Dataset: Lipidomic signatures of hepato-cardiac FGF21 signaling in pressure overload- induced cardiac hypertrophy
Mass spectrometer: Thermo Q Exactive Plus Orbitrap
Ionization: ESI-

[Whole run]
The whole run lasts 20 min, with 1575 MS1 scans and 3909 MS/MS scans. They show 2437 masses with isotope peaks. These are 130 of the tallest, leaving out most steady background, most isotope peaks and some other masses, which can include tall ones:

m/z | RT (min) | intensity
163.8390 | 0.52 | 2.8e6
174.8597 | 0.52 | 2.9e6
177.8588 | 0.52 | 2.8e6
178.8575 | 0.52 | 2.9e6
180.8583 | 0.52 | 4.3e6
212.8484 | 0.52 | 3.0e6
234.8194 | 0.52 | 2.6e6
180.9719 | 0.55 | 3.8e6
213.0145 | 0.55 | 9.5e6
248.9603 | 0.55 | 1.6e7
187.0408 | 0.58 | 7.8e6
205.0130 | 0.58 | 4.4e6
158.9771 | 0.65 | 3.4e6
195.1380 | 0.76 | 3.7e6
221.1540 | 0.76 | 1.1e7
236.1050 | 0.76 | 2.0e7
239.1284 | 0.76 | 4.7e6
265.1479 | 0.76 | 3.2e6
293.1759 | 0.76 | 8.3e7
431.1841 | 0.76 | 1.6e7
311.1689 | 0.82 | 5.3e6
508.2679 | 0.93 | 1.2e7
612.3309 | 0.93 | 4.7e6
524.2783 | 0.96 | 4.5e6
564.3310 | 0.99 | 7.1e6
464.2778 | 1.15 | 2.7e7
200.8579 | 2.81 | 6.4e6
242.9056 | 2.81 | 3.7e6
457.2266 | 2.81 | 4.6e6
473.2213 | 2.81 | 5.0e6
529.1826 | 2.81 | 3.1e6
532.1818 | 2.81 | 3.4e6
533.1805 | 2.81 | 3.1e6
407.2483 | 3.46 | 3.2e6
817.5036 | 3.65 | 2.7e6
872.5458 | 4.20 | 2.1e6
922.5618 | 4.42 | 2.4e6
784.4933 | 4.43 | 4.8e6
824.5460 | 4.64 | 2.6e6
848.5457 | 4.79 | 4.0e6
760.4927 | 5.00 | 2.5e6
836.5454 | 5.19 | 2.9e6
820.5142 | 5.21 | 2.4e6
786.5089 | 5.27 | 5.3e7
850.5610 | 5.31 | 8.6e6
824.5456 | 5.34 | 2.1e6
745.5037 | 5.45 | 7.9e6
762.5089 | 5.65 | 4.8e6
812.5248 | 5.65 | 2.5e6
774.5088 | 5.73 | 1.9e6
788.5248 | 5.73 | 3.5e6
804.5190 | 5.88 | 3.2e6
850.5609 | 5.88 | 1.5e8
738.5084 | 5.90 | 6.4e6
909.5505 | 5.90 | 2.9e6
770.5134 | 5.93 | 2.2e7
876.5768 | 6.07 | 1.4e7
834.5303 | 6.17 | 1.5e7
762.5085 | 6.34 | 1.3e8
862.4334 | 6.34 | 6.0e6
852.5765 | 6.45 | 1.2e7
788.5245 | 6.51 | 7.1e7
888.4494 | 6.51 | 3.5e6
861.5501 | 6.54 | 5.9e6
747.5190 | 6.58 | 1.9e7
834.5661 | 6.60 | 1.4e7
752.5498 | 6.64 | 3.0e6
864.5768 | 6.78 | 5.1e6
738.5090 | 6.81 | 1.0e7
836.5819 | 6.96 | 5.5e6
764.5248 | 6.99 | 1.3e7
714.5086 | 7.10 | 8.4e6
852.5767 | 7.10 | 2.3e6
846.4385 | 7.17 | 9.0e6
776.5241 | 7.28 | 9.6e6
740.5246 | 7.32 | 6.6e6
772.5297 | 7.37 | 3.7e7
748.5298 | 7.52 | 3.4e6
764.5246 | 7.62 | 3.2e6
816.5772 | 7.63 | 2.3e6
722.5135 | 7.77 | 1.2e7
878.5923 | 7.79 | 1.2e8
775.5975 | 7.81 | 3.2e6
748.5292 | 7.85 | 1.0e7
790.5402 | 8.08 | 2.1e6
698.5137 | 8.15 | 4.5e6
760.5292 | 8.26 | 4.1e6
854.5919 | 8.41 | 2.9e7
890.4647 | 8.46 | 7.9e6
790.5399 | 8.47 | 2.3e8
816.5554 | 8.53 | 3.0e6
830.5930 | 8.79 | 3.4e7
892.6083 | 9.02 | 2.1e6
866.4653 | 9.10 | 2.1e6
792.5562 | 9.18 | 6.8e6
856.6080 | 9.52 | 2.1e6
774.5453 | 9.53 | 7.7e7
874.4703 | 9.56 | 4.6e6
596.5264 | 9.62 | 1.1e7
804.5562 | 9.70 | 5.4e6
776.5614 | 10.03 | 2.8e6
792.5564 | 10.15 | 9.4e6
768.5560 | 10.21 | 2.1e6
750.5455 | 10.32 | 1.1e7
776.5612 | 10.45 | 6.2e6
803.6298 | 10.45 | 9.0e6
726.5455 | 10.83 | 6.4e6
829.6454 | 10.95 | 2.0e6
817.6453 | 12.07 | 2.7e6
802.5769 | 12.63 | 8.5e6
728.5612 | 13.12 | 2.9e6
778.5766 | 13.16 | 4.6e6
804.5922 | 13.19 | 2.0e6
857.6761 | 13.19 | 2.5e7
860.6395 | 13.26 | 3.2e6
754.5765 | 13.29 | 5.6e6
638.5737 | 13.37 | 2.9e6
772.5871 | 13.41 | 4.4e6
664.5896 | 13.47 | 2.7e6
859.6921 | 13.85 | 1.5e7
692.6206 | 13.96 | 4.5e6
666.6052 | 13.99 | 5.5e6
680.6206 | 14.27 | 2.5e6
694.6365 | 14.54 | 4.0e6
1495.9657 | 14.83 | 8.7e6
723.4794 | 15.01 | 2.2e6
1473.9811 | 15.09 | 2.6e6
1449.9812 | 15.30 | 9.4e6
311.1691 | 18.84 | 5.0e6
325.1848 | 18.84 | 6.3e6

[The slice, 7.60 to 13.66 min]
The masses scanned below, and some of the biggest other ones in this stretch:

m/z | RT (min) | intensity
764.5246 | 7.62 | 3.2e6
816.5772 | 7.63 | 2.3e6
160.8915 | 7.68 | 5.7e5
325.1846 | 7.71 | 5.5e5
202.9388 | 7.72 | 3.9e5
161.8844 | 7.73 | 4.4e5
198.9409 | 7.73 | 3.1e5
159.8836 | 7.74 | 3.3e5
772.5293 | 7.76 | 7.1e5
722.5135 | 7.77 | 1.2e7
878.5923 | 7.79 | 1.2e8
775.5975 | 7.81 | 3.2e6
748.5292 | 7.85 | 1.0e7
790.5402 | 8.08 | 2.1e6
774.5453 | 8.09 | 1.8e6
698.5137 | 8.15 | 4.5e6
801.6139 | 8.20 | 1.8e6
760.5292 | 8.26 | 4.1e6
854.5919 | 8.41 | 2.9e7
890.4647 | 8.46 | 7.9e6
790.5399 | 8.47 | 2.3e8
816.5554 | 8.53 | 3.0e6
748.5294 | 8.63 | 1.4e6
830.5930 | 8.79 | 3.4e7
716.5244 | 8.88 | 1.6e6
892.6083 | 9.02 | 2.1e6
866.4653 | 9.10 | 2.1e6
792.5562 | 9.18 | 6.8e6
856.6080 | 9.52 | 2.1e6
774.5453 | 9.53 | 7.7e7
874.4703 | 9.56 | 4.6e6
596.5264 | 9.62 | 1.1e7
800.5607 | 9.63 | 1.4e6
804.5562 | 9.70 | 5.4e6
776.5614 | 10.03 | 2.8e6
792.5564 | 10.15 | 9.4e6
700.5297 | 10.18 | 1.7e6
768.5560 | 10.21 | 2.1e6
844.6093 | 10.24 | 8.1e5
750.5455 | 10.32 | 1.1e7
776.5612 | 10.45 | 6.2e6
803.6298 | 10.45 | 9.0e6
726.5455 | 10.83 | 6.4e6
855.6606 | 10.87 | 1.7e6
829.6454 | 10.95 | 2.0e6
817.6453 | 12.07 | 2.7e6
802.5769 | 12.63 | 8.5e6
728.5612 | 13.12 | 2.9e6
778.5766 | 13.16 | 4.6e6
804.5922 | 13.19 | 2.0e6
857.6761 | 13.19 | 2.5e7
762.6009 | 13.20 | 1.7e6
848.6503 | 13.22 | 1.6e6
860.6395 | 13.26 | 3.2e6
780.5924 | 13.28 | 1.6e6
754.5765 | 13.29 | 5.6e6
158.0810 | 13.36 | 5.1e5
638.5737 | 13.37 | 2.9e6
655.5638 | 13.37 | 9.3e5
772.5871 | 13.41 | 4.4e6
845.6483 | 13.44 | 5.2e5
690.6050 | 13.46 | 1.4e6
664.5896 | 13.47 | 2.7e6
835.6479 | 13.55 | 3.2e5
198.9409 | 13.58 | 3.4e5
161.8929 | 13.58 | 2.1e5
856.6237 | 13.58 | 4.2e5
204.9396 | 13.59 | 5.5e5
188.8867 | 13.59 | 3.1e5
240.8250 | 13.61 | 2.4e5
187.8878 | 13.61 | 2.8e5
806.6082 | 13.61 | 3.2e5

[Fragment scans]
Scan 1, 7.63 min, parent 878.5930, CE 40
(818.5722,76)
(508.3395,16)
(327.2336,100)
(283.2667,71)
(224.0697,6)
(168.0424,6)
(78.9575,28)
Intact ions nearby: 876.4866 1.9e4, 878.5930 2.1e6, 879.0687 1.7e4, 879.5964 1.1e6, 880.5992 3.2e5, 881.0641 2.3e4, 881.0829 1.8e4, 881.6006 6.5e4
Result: A weak lead: PC 40:6, C48H84NO8P, [M+HCOO]-.
Peaks:
  m/z 818.5722 C47H81NO8P- (C2H4O2 lost)
  m/z 508.3395 C25H51NO7P-
  m/z 327.2336 C22H31O2-
  m/z 224.0697 C7H15NO5P-
  m/z 168.0424 C4H11NO4P-

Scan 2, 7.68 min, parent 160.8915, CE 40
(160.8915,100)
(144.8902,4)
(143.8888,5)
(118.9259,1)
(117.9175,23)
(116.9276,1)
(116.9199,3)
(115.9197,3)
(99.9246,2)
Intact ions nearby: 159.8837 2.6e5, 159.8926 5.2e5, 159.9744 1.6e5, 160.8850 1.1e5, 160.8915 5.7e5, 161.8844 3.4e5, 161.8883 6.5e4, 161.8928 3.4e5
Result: Likely inorganic or metal-containing ion.

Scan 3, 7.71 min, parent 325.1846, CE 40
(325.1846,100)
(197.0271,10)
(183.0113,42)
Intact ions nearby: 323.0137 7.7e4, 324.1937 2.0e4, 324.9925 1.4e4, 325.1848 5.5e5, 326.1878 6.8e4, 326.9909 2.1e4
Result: [M-H]- of C18H30O3S; a weak lead is 4-dodecan-6-ylbenzenesulfonic acid, CCCCCCC(CCCCC)c1ccc(S(=O)(=O)O)cc1 or something close to it.
Peaks:
  m/z 325.1846 precursor
  m/z 197.0271 C9H9O3S-
  m/z 183.0113 C8H7O3S-

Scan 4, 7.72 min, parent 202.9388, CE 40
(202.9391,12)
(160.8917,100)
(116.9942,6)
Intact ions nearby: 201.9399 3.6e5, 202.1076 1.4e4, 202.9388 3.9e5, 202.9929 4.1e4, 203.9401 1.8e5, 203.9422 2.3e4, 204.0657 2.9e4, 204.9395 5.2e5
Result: Likely inorganic or metal-containing ion.

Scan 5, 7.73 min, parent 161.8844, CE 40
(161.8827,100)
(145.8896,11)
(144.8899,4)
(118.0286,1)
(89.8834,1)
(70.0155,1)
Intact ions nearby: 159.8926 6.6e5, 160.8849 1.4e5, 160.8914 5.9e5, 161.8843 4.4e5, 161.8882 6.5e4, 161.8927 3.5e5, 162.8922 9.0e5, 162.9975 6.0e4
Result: Likely inorganic or metal-containing ion.

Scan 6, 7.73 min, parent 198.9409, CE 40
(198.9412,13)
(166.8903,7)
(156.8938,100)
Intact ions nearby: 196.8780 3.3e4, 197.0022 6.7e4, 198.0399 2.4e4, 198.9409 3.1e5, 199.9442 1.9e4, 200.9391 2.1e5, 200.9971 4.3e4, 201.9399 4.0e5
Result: Likely inorganic or metal-containing ion.

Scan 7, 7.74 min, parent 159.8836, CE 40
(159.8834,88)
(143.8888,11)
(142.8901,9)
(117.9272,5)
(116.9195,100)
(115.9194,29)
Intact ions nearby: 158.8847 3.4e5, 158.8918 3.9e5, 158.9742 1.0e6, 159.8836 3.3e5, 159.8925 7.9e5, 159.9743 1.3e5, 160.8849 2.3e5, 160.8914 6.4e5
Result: Likely inorganic or metal-containing ion. The spectrum may be mixed.

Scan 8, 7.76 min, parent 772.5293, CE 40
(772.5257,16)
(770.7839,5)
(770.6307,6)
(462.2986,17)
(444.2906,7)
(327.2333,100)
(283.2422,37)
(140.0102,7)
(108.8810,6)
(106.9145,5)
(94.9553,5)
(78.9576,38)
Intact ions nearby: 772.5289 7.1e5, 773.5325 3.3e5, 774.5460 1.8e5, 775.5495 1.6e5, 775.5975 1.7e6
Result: A weak lead: PE 40:6, C45H78NO8P, [M-H-H2O]-. This ion alone may not settle the call.
Peaks:
  m/z 772.5257 precursor
  m/z 462.2986 C23H45NO6P-
  m/z 327.2333 C22H31O2-
  m/z 283.2422 C21H31-

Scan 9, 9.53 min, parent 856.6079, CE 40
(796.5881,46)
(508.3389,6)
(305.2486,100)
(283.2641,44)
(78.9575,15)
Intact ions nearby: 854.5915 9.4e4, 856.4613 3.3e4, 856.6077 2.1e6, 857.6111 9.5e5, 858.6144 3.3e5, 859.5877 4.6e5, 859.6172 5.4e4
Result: phosphatidylcholine; PC 18:0_20:3; C46H86NO8P; [M+HCOO]-.
Peaks:
  m/z 305.2486 C20H33O2-
  m/z 283.2641 C18H35O2-

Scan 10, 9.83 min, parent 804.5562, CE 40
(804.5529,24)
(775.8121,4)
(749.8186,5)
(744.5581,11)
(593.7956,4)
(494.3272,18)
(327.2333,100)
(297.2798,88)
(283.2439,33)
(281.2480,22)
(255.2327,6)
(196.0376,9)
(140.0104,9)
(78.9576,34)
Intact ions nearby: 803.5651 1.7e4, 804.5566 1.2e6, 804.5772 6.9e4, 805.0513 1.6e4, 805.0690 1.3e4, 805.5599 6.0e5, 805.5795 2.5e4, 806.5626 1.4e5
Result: PE 19:0_22:6, C46H80NO8P, [M-H]-; phosphatidylethanolamine by its class-specific fragments. Double-bond positions are not determined.
Peaks:
  m/z 804.5529 precursor
  m/z 494.3272 C31H44NO4-
  m/z 327.2333 C22H31O2-
  m/z 297.2798 C19H37O2-
  m/z 283.2439 C21H31-
  m/z 281.2480 C18H33O2-
  m/z 255.2327 C16H31O2-
  m/z 196.0376 C5H11NO5P-

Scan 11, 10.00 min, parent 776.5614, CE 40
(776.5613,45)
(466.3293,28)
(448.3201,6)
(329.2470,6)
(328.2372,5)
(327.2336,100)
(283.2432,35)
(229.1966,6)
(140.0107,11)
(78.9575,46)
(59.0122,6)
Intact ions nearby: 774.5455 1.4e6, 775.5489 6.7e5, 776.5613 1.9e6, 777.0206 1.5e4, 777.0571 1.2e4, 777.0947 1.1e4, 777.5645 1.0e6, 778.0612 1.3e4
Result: Ion C45H79NO7P-, likely [M-H]- of C45H80NO7P; structure open.
Peaks:
  m/z 776.5613 precursor
  m/z 466.3293 C23H49NO6P-
  m/z 448.3201 C23H47NO5P-
  m/z 327.2336 C22H31O2-
  m/z 283.2432 C21H31-
  m/z 229.1966 C17H25-
  m/z 140.0107 C6H4O4-•

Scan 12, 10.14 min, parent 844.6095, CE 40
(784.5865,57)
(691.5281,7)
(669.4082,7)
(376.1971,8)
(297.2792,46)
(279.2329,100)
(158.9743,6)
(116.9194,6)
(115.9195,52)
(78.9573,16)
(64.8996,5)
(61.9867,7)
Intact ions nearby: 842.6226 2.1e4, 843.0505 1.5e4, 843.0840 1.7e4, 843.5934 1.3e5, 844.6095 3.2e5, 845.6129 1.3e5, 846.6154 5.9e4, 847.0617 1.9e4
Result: phosphatidylcholine; PC 18:2_19:0; C45H86NO8P; [M+HCOO]-.
Peaks:
  m/z 784.5865 C44H83NO8P- (C2H4O2 lost)
  m/z 691.5281 C38H76O8P-
  m/z 297.2792 C19H37O2-
  m/z 279.2329 C18H31O2-

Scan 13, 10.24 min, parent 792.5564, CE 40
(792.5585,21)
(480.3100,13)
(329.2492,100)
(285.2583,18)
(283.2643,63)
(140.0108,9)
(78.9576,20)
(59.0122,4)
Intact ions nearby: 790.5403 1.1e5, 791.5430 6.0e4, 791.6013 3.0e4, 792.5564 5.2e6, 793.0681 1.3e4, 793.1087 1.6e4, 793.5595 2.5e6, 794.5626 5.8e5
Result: The fragments point to phosphatidylethanolamine: PE 18:0_22:5, C45H80NO8P, [M-H]-. Double-bond positions are not determined.
Peaks:
  m/z 792.5585 precursor
  m/z 480.3100 C23H47NO7P-
  m/z 329.2492 C22H33O2-
  m/z 285.2583 C21H33-
  m/z 283.2643 C18H35O2-
  m/z 140.0108 C2H7NO4P-

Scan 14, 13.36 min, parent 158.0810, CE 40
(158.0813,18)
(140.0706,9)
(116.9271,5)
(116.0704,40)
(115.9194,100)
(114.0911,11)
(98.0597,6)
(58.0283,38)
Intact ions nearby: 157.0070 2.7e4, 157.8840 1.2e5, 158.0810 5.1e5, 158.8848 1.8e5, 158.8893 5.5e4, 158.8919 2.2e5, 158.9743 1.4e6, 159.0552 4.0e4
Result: Losses from the precursor: C2H2O to 116.0704, CO2 to 114.0911.

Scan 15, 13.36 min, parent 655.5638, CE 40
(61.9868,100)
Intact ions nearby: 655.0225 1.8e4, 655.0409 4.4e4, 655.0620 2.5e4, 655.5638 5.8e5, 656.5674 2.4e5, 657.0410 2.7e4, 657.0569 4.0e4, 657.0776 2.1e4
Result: Ion formula probably C38H75N2O6-. This ion alone may not settle the call. Some main peaks are unassigned, so the spectrum may be mixed.

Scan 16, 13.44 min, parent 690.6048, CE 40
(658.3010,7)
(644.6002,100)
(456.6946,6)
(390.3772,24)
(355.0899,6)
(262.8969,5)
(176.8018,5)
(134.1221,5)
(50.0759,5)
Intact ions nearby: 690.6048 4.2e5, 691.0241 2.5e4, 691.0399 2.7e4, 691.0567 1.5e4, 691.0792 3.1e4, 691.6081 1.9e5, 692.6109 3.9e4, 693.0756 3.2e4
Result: Ion formula probably C43H80NO5-.

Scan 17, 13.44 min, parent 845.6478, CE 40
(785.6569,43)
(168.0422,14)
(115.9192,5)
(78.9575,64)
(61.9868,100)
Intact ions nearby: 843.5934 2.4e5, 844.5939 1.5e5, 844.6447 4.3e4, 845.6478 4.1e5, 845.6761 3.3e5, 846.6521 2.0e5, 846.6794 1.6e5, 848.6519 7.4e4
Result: Ion formula probably C47H91NO9P-. The selected precursor is its M+1 isotope peak.

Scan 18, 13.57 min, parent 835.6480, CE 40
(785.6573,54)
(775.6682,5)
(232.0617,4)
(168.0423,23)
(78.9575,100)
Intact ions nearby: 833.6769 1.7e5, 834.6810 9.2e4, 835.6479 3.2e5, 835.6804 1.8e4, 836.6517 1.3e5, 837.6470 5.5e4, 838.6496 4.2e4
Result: Ion formula probably C46H93ClN2O6P-. Some main peaks are unassigned, so the spectrum may be mixed.

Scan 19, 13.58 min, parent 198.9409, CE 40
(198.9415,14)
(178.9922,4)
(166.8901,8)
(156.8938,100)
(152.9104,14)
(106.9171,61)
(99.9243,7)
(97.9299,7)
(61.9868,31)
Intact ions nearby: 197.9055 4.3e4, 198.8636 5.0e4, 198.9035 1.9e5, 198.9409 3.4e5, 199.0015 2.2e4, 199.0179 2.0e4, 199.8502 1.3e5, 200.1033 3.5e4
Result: Likely inorganic or metal-containing ion.

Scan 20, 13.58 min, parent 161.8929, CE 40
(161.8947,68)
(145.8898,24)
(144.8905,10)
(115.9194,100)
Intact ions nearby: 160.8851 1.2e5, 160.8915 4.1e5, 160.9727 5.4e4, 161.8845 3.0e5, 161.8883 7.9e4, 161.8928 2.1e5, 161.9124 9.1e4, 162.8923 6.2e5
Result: Likely inorganic or metal-containing ion. The spectrum may be mixed.

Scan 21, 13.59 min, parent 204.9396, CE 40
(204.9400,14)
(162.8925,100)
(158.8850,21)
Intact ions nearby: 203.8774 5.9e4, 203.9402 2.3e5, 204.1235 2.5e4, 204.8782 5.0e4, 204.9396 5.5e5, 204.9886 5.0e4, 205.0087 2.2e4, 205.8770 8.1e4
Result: Likely inorganic or metal-containing ion.

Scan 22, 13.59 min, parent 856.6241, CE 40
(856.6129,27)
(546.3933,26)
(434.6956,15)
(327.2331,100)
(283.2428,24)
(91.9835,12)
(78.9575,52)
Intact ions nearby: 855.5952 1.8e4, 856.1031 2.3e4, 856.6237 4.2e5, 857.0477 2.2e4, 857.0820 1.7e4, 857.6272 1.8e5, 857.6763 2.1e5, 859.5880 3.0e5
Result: A weak lead: PE O-46:8, C51H88NO7P, [M-H]-.
Peaks:
  m/z 856.6129 precursor
  m/z 327.2331 C22H31O2-
  m/z 283.2428 C21H31-

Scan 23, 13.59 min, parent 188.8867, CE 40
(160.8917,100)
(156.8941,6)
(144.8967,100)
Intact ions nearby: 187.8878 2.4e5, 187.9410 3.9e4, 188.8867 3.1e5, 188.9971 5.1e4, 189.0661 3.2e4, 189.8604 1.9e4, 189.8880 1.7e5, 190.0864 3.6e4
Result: Likely inorganic or metal-containing ion.

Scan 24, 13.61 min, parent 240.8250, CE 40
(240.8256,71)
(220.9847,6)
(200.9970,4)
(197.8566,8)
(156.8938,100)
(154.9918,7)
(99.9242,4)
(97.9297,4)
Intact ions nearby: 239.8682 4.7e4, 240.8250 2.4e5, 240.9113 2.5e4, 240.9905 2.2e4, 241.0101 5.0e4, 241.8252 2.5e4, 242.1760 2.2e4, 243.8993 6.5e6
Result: Likely inorganic or metal-containing ion.

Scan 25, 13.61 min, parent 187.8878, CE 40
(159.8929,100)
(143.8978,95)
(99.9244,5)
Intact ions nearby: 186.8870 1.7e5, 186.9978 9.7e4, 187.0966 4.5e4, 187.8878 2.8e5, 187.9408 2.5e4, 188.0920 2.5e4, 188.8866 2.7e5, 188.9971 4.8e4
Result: Likely inorganic or metal-containing ion.

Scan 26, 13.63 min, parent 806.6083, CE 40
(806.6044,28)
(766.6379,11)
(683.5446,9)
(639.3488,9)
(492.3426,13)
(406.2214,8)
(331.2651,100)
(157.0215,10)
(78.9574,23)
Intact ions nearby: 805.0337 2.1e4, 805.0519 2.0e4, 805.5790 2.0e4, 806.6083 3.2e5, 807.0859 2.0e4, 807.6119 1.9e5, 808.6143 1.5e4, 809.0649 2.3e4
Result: Ion C47H85NO7P-, likely [M-H]- of C47H86NO7P; structure open. Class: Glycerophospholipids. This scan alone may not settle the call.

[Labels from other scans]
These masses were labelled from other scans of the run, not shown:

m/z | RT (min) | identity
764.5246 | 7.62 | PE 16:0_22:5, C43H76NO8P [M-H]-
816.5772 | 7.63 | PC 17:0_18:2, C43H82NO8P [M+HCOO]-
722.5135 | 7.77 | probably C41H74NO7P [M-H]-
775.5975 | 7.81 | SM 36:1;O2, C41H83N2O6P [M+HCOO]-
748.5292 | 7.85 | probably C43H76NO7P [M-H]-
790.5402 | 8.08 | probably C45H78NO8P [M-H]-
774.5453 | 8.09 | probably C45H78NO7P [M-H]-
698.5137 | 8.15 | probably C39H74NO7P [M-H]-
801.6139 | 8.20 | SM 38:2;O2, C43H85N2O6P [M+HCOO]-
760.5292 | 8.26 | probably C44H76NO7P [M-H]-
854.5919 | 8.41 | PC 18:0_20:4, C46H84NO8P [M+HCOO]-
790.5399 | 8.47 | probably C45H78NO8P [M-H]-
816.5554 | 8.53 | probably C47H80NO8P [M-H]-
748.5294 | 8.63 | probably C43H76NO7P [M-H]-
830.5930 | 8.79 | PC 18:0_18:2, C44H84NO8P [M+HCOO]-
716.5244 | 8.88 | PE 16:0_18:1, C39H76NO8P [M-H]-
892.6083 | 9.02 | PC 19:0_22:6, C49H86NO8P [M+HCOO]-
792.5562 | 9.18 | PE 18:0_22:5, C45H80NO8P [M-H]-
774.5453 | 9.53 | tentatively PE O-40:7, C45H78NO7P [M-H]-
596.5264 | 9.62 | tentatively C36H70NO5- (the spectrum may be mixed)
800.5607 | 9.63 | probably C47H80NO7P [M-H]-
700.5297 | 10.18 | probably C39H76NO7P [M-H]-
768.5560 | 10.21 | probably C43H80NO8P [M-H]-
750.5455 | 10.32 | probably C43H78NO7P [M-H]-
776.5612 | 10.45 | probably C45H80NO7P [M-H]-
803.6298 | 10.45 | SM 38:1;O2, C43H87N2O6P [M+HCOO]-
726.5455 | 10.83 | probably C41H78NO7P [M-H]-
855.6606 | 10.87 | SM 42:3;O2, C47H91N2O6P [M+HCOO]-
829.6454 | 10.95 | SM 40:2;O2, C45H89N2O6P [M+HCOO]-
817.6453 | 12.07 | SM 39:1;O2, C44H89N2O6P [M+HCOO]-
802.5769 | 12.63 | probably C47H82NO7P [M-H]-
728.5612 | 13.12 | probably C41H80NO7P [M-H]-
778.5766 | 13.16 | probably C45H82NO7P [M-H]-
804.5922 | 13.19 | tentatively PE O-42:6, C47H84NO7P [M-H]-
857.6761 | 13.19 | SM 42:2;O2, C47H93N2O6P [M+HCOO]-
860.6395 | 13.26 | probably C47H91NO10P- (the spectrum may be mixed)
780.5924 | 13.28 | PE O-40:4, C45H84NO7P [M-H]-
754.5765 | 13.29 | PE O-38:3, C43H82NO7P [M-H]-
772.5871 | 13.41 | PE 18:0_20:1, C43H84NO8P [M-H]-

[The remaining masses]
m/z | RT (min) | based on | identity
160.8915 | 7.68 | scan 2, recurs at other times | probably an inorganic or metal-containing ion (perhaps background, or a peak's tail)
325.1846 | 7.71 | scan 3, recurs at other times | tentatively 4-dodecan-6-ylbenzenesulfonic acid or an isomer, C18H30O3S [M-H]-, usually a lab contaminant (perhaps background, or a peak's tail)
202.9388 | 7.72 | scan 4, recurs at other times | probably an inorganic or metal-containing ion (perhaps background, or a peak's tail)
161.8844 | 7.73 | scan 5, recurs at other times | probably an inorganic or metal-containing ion (perhaps background, or a peak's tail)
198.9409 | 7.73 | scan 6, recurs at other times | probably an inorganic or metal-containing ion (perhaps background, or a peak's tail)
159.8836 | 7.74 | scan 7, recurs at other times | probably an inorganic or metal-containing ion (perhaps background, or a peak's tail)
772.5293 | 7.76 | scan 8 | tentatively PE 40:6, C45H78NO8P [M-H-H2O]-
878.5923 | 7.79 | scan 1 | tentatively PC 40:6, C48H84NO8P [M+HCOO]-
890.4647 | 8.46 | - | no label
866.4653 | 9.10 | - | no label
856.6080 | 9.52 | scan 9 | PC 18:0_20:3, C46H86NO8P [M+HCOO]-
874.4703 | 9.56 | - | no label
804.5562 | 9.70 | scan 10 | PE 19:0_22:6, C46H80NO8P [M-H]-
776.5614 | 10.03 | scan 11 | probably C45H80NO7P [M-H]-
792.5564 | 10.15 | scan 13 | PE 18:0_22:5, C45H80NO8P [M-H]-
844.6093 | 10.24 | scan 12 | PC 18:2_19:0, C45H86NO8P [M+HCOO]-
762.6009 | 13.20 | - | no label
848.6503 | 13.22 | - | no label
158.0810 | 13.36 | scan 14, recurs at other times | no label (perhaps background, or a peak's tail)
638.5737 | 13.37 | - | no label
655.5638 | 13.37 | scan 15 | tentatively C38H75N2O6- (the spectrum may be mixed)
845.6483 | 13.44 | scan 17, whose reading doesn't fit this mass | no label
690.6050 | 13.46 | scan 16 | tentatively C43H80NO5-
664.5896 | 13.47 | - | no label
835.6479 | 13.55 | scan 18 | tentatively C46H93ClN2O6P- (the spectrum may be mixed)
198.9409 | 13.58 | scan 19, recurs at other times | probably an inorganic or metal-containing ion (perhaps background, or a peak's tail)
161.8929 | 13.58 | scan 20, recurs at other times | probably an inorganic or metal-containing ion (perhaps background, or a peak's tail)
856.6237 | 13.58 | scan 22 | tentatively PE O-46:8, C51H88NO7P [M-H]-
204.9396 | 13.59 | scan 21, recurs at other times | probably an inorganic or metal-containing ion (perhaps background, or a peak's tail)
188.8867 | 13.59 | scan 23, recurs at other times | probably an inorganic or metal-containing ion (perhaps background, or a peak's tail)
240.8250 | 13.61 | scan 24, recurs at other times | probably an inorganic or metal-containing ion (perhaps background, or a peak's tail)
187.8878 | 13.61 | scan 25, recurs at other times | probably an inorganic or metal-containing ion (perhaps background, or a peak's tail)
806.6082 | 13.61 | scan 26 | probably C47H86NO7P [M-H]-